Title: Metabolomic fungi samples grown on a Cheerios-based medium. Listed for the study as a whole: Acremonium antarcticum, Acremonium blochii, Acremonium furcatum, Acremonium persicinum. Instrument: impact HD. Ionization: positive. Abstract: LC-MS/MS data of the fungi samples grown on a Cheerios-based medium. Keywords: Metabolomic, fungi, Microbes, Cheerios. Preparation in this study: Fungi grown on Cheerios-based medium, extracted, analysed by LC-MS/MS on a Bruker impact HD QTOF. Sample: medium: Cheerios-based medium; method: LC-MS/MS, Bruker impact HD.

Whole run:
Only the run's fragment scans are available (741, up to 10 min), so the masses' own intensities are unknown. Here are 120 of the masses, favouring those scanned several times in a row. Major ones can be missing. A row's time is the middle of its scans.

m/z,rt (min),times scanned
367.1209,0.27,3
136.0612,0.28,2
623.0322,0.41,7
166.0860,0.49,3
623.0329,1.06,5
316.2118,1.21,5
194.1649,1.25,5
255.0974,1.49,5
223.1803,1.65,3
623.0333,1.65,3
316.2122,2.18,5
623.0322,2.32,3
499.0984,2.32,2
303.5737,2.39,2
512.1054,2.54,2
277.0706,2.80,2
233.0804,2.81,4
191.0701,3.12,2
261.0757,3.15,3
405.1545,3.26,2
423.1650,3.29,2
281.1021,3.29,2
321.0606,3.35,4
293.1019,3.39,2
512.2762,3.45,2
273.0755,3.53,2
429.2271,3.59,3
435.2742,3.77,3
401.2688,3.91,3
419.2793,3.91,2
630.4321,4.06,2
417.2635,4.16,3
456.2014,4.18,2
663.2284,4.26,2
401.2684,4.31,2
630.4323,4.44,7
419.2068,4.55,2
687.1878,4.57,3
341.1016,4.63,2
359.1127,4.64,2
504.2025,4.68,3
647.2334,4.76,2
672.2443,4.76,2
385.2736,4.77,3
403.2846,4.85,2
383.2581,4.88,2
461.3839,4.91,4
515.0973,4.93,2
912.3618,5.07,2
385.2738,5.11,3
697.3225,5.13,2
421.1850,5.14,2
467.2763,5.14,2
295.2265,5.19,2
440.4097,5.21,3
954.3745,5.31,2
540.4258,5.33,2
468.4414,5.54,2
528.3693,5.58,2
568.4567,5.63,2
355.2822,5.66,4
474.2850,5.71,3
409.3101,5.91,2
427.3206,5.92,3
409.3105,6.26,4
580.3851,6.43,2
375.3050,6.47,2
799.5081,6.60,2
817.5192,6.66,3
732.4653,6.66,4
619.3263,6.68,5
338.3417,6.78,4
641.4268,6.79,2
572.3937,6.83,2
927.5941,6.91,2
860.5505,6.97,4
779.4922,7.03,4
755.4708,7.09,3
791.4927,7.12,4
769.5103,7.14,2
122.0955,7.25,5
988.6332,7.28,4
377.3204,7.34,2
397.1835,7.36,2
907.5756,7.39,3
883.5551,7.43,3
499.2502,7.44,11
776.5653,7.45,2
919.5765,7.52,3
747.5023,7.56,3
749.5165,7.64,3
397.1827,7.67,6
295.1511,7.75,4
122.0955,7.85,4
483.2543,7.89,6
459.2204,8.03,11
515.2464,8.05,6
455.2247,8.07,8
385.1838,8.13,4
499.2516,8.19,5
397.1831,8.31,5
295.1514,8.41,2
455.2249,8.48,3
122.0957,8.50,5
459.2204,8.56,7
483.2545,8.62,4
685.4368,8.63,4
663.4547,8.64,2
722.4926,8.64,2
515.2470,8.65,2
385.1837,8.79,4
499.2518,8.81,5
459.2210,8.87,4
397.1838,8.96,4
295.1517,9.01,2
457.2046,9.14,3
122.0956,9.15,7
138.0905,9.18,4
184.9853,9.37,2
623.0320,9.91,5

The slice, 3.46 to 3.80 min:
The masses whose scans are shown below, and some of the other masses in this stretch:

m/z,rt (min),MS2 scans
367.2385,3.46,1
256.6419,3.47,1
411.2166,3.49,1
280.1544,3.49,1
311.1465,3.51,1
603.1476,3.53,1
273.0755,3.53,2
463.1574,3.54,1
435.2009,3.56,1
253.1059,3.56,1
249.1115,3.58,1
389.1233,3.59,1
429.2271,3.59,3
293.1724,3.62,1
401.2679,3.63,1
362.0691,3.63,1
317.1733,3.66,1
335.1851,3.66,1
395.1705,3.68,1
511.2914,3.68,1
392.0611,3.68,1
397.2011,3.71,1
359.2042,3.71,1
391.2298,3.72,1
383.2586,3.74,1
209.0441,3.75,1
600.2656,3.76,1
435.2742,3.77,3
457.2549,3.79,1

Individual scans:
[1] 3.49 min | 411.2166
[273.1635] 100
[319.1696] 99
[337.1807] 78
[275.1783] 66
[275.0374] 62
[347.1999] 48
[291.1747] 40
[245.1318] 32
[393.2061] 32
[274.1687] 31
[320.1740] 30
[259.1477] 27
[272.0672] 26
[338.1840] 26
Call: The ion is C25H31O5+.

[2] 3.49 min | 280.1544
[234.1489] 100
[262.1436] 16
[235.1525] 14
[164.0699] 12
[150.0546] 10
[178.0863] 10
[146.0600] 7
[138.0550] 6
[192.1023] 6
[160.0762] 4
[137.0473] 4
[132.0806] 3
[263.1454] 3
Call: Precursor ion composition C15H22NO4+; no structure assigned.
Peaks:
  262.1436: C15H20NO3+ (H2O lost)
  234.1489: C14H20NO2+ (CH2O2 lost)
  178.0863: C10H12NO2+
  164.0699: C9H10NO2+
  150.0546: C8H8NO2+
  146.0600: C9H8NO+
  138.0550: C7H8NO2+

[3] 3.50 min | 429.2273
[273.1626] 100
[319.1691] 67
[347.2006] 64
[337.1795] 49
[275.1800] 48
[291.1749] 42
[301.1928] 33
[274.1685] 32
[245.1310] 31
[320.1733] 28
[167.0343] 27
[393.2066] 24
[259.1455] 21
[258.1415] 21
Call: Best ion formula, uncertain: C25H33O6+. A better scan would help confirm this.

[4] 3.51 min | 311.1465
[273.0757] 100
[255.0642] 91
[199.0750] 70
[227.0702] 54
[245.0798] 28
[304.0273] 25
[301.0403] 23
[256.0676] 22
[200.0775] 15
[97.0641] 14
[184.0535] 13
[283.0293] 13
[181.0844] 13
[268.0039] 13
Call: Best ion formula, uncertain: C14H24NaO6+. A better scan would help confirm this. Some main peaks are unassigned, so the spectrum may be mixed.

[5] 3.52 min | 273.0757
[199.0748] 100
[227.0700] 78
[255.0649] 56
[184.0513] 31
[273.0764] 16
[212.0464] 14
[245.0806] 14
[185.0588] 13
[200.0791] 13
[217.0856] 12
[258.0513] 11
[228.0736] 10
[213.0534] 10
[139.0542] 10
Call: The ion is C15H13O5+.
Peaks:
  273.0764: precursor
  258.0513: C14H10O5+•
  255.0649: C15H11O4+ (H2O lost)
  245.0806: C14H13O4+ (CO lost)
  227.0700: C14H11O3+ (CH2O2 lost)
  217.0856: C13H13O3+ (C2O2 lost)
  213.0534: C13H9O3+ (C2H4O2 lost)
  212.0464: C13H8O3+•
  199.0748: C13H11O2+ (C2H2O3 lost)
  185.0588: C12H9O2+ (C3H4O3 lost)
  184.0513: C12H8O2+•
  139.0542: C11H7+

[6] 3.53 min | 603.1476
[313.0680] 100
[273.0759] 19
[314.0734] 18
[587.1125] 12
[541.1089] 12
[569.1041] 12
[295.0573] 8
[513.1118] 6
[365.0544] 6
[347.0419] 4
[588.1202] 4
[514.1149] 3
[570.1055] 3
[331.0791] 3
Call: The ion is C30H28NaO12+.
Peaks:
  587.1125: C29H24NaO12+ (CH4 lost)
  513.1118: C27H22NaO9+ (C3H6O3 lost)
  313.0680: C15H14NaO6+
  295.0573: C15H12NaO5+

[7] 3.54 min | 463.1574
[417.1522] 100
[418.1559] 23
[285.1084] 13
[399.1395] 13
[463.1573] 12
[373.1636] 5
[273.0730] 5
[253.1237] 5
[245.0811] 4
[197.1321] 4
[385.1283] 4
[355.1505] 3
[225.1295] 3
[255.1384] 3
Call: Best ion formula, uncertain: C21H28NaO10+.
Peaks:
  463.1573: precursor
  417.1522: C20H26NaO8+ (CH2O2 lost)
  399.1395: C20H24NaO7+ (CH2O2 + H2O lost)
  285.1084: C15H18NaO4+
  273.0730: C13H14NaO5+

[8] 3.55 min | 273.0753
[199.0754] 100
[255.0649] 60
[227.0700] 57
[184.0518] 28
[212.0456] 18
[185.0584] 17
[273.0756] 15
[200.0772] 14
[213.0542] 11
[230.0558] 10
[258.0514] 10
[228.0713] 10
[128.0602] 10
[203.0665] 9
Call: The ion is C15H13O5+.
Peaks:
  273.0756: precursor
  258.0514: C14H10O5+•
  255.0649: C15H11O4+ (H2O lost)
  230.0558: C13H10O4+•
  227.0700: C14H11O3+ (CH2O2 lost)
  213.0542: C13H9O3+ (C2H4O2 lost)
  212.0456: C13H8O3+•
  199.0754: C13H11O2+ (C2H2O3 lost)
  185.0584: C12H9O2+ (C3H4O3 lost)
  184.0518: C12H8O2+•

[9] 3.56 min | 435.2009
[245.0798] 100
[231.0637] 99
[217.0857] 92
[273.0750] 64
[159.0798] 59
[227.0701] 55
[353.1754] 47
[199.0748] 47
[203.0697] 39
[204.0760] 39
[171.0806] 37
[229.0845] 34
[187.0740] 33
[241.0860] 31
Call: C23H31O8+; most likely C23H30O8 as [M+H]+. No structure assigned.
Peaks:
  273.0750: C15H13O5+
  245.0798: C14H13O4+
  241.0860: C15H13O3+
  231.0637: C13H11O4+
  229.0845: C14H13O3+
  227.0701: C14H11O3+
  217.0857: C13H13O3+
  203.0697: C12H11O3+
  199.0748: C13H11O2+
  187.0740: C12H11O2+
  171.0806: C12H11O+
  159.0798: C11H11O+

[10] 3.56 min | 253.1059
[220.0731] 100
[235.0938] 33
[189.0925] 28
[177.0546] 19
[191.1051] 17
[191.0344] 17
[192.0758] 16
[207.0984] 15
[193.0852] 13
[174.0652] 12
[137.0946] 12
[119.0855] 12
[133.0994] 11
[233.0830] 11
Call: C13H17O5+; most likely C13H16O5 as [M+H]+. No structure assigned. A better scan would help confirm this.
Peaks:
  220.0731: C12H12O4+•
  193.0852: C11H13O3+ (C2H4O2 lost)
  191.1051: C12H15O2+ (CH2O3 lost)
  177.0546: C10H9O3+ (C3H8O2 lost)
  137.0946: C9H13O+
  119.0855: C9H11+

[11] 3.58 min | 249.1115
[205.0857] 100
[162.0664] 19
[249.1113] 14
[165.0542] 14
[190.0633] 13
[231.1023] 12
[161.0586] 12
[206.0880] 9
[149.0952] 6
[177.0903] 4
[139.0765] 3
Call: Reads as calcium adduct ion (CaC9H20N3ONa+).

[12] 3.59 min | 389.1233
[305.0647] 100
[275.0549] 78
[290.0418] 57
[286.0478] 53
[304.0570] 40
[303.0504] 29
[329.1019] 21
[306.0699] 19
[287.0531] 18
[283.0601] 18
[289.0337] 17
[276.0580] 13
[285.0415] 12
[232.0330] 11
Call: C20H21O8+; most likely C20H20O8 as [M+H]+. No structure assigned.
Peaks:
  329.1019: C18H17O6+ (C2H4O2 lost)
  305.0647: C15H13O7+ (C5H8O lost)
  304.0570: C15H12O7+•
  290.0418: C14H10O7+•
  289.0337: C14H9O7+
  283.0601: C16H11O5+
  275.0549: C14H11O6+
Ranked candidates for C20H20O8 [M+H]+:
  0.14 COc1c(O)c2c3c(c(O)cc(C)c3c1O)C(=O)C(O)(C(C)(C)C(C)=O)C2=O
  0.14 Isomer of aurantionone, COc1c(O)c2c3c(c(C)cc(O)c3c1O)C(=O)C(O)(C(C)(C)C(C)=O)C2=O
  0.04 peniciherqueinone, COc1c(O)c2c3c(c1O)C(=O)C1(O)C(=C3C(C)=C(O)C2=O)OC(C)C1(C)C
  0.68 something else

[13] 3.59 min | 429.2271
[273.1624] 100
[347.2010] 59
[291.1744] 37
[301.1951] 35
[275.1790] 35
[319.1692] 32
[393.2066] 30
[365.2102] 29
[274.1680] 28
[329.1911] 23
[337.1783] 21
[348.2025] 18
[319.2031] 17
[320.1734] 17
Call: Best ion formula, uncertain: C25H33O6+.

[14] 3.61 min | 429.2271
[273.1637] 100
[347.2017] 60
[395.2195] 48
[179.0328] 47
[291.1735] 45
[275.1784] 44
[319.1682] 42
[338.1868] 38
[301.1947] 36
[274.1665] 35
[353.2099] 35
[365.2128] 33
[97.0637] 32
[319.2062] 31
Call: Best ion formula, uncertain: C25H33O6+.
Peaks:
  353.2099: C23H29O3+ (C2H4O3 lost)
  338.1868: C22H26O3+•
  319.1682: C22H23O2+
  301.1947: C23H25+
  291.1735: C21H23O+
  275.1784: C21H23+
  179.0328: C9H7O4+
  97.0637: C6H9O+

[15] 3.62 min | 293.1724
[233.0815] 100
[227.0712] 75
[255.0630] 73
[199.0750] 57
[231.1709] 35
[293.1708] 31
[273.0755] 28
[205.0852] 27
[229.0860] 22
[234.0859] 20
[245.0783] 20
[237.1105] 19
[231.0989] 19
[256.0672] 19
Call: No annotation.

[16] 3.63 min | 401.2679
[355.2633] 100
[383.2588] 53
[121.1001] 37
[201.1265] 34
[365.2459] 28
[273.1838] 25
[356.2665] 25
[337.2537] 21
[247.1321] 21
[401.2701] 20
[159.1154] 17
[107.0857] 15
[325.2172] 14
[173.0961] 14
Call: C25H37O4+; most likely C25H36O4 as [M+H]+. No structure assigned.
Peaks:
  401.2701: precursor
  365.2459: C25H33O2+ (2 H2O lost)
  355.2633: C24H35O2+ (CH2O2 lost)
  273.1838: C18H25O2+
  247.1321: C15H19O3+
  201.1265: C14H17O+
  173.0961: C12H13O+
  159.1154: C12H15+
  121.1001: C9H13+
  107.0857: C8H11+

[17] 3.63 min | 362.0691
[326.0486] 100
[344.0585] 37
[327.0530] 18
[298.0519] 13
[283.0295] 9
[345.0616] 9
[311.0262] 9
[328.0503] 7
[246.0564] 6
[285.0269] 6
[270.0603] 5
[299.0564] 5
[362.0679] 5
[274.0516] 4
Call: Best ion formula, uncertain: C11H17NNaO11+.

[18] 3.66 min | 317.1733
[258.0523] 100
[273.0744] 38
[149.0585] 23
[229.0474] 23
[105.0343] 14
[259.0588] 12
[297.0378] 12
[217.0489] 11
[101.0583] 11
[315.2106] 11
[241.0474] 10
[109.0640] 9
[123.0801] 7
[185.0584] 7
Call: Best ion formula, uncertain: C19H25O4+. A better scan would help confirm this. Some main peaks are unassigned, so the spectrum may be mixed.

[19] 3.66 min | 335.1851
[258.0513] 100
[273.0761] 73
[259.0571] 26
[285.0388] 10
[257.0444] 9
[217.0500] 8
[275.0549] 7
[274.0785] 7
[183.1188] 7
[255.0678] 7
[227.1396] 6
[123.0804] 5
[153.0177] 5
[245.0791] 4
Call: The ion is C19H27O5+. A better scan would help confirm this. Some main peaks are unassigned, so the spectrum may be mixed.

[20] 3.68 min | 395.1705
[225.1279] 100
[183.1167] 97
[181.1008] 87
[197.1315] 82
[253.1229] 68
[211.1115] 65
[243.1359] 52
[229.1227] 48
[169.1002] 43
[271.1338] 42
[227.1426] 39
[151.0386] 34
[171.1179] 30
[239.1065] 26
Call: The ion is C20H27O8+.
Peaks:
  227.1426: C16H19O+
  211.1115: C15H15O+
  197.1315: C15H17+
  183.1167: C14H15+
  181.1008: C14H13+
  169.1002: C13H13+
  151.0386: C8H7O3+

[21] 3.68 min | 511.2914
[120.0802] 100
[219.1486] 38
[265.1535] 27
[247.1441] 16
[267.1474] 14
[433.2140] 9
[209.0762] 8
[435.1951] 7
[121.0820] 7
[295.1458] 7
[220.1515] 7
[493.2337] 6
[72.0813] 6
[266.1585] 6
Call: C28H39N4O5+; most likely C28H38N4O5 as [M+H]+. No structure assigned. Class: Polypeptides.
Peaks:
  267.1474: C17H19N2O+
  265.1535: C14H21N2O3+
  247.1441: C14H19N2O2+
  219.1486: C13H19N2O+
  120.0802: C8H10N+
  72.0813: C4H10N+
Ranked candidates for C28H38N4O5 [M+H]+:
  0.20 CC(C)C(N)C(=O)NC(Cc1ccccc1)C(=O)NC(Cc1ccccc1)C(=O)NC(C(=O)O)C(C)C (in silico)
  0.05 Bilaid A, CC(C)C(NC(=O)C(N)Cc1ccccc1)C(=O)NC(C(=O)NC(Cc1ccccc1)C(=O)O)C(C)C
  0.75 something else

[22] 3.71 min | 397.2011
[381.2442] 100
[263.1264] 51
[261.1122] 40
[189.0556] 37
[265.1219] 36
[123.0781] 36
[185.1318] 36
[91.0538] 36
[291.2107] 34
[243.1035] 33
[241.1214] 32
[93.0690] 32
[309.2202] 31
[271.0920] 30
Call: Best ion formula, uncertain: C24H29O5+.
Peaks:
  309.2202: C22H29O+ (C2O4 lost)
  291.2107: C22H27+
  265.1219: C18H17O2+
  263.1264: C15H19O4+
  261.1122: C15H17O4+
  241.1214: C16H17O2+
  185.1318: C14H17+
  93.0690: C7H9+
  91.0538: C7H7+
Ranked candidates for C24H28O5 [M+H]+:
  0.12 Fukanefurochromone A, CC(C)=CC(=O)CC(C)=CCCC1(C)Oc2oc3cc(O)ccc3c(=O)c2C1C
  0.88 something else

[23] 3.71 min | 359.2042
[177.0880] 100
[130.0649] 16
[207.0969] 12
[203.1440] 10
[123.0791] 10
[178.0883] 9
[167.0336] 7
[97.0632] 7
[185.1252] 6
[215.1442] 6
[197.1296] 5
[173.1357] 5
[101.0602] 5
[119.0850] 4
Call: Best ion formula, uncertain: C22H31O2S+. A better scan would help confirm this. Some main peaks are unassigned, so the spectrum may be mixed.

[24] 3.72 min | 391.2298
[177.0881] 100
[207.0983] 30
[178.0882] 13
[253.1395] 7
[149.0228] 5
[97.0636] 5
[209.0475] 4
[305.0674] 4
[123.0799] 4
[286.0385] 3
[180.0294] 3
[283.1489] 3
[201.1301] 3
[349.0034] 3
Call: Unassigned.

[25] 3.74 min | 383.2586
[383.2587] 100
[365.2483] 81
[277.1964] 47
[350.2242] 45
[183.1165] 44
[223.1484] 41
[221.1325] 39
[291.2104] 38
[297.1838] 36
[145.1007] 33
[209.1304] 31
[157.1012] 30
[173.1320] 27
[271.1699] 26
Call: The ion is C25H35O3+.
Peaks:
  383.2587: precursor
  350.2242: C24H30O2+•
  297.1838: C20H25O2+ (C5H10O lost)
  291.2104: C22H27+ (C3H8O3 lost)
  221.1325: C17H17+
  183.1165: C14H15+
  173.1320: C13H17+
  157.1012: C12H13+
  145.1007: C11H13+

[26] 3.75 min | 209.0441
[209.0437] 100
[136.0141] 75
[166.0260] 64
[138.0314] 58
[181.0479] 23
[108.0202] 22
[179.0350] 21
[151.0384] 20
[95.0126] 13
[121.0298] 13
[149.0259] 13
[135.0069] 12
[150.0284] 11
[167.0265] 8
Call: Best ion formula, uncertain: C10H9O5+. The call may need more than this one scan.
Peaks:
  209.0437: precursor
  181.0479: C9H9O4+ (CO lost)
  166.0260: C8H6O4+•
  151.0384: C8H7O3+ (C2H2O2 lost)
  138.0314: C7H6O3+•
  136.0141: C7H4O3+•
  108.0202: C6H4O2+•
  95.0126: C5H3O2+
Ranked candidates:
  0.07 5,6-dimethoxy-1-benzofuran-4,7-dione, COC1=C(OC)C(=O)c2occc2C1=O as [M+H]+
  0.06 COC(=O)c1cc(O)cc(OC)c1C(=O)O as [M+H-H2O]+ (in silico)
  0.04 4,6-dimethoxy-1-benzofuran-2,3-dione, COc1cc(OC)c2c(c1)OC(=O)C2=O as [M+H]+
  0.83 something else

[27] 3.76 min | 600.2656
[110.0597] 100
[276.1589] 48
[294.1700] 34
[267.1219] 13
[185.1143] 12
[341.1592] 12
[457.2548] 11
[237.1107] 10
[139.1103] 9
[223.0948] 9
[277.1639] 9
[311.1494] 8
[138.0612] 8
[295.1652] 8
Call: Neutral losses: C12H20O10 to 276.1589. Small ions: 110.0597 C6H8NO+.

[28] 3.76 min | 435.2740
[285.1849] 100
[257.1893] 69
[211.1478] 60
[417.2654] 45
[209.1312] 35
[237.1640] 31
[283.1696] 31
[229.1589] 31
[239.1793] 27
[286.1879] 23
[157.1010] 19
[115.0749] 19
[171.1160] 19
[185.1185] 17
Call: Best ion formula, uncertain: C25H39O6+.
Peaks:
  285.1849: C19H25O2+
  257.1893: C18H25O+
  239.1793: C18H23+
  211.1478: C16H19+
  209.1312: C16H17+
  171.1160: C13H15+
  157.1010: C12H13+
  115.0749: C6H11O2+

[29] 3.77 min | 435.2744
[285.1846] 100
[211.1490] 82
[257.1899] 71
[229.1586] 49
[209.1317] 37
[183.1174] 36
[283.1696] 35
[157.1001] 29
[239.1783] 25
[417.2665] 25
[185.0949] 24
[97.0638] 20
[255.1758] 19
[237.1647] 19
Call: Best ion formula, uncertain: C25H39O6+.
Peaks:
  285.1846: C19H25O2+
  257.1899: C18H25O+
  239.1783: C18H23+
  229.1586: C16H21O+
  209.1317: C16H17+
  185.0949: C13H13O+
  157.1001: C12H13+
  97.0638: C6H9O+

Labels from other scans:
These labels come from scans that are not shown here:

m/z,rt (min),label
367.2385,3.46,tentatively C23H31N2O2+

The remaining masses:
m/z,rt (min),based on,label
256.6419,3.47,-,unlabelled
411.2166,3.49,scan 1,probably C25H31O5+
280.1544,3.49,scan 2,C15H22NO4+
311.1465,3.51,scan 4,tentatively C14H24NaO6+ (the spectrum may be mixed)
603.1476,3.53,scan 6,C30H28NaO12+
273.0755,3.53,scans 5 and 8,C15H13O5+
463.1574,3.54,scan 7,tentatively C21H28NaO10+
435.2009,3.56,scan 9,probably C23H30O8 [M+H]+
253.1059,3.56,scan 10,probably C13H16O5 [M+H]+
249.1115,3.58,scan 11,probably a calcium adduct ion
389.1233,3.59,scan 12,probably C20H20O8 [M+H]+
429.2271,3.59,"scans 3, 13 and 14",tentatively C25H33O6+
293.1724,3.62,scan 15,unlabelled
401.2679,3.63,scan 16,probably C25H36O4 [M+H]+
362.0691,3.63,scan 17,tentatively C11H17NNaO11+
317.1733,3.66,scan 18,tentatively C19H25O4+ (the spectrum may be mixed)
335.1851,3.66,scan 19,probably C19H27O5+ (the spectrum may be mixed)
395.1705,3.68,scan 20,C20H27O8+
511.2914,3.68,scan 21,probably C28H38N4O5 [M+H]+
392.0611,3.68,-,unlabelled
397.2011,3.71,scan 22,tentatively C24H29O5+
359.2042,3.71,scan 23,tentatively C22H31O2S+ (the spectrum may be mixed)
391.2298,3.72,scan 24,unlabelled
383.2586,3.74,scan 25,C25H35O3+
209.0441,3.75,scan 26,tentatively C10H9O5+
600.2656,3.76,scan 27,unlabelled
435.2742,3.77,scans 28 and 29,tentatively C25H39O6+
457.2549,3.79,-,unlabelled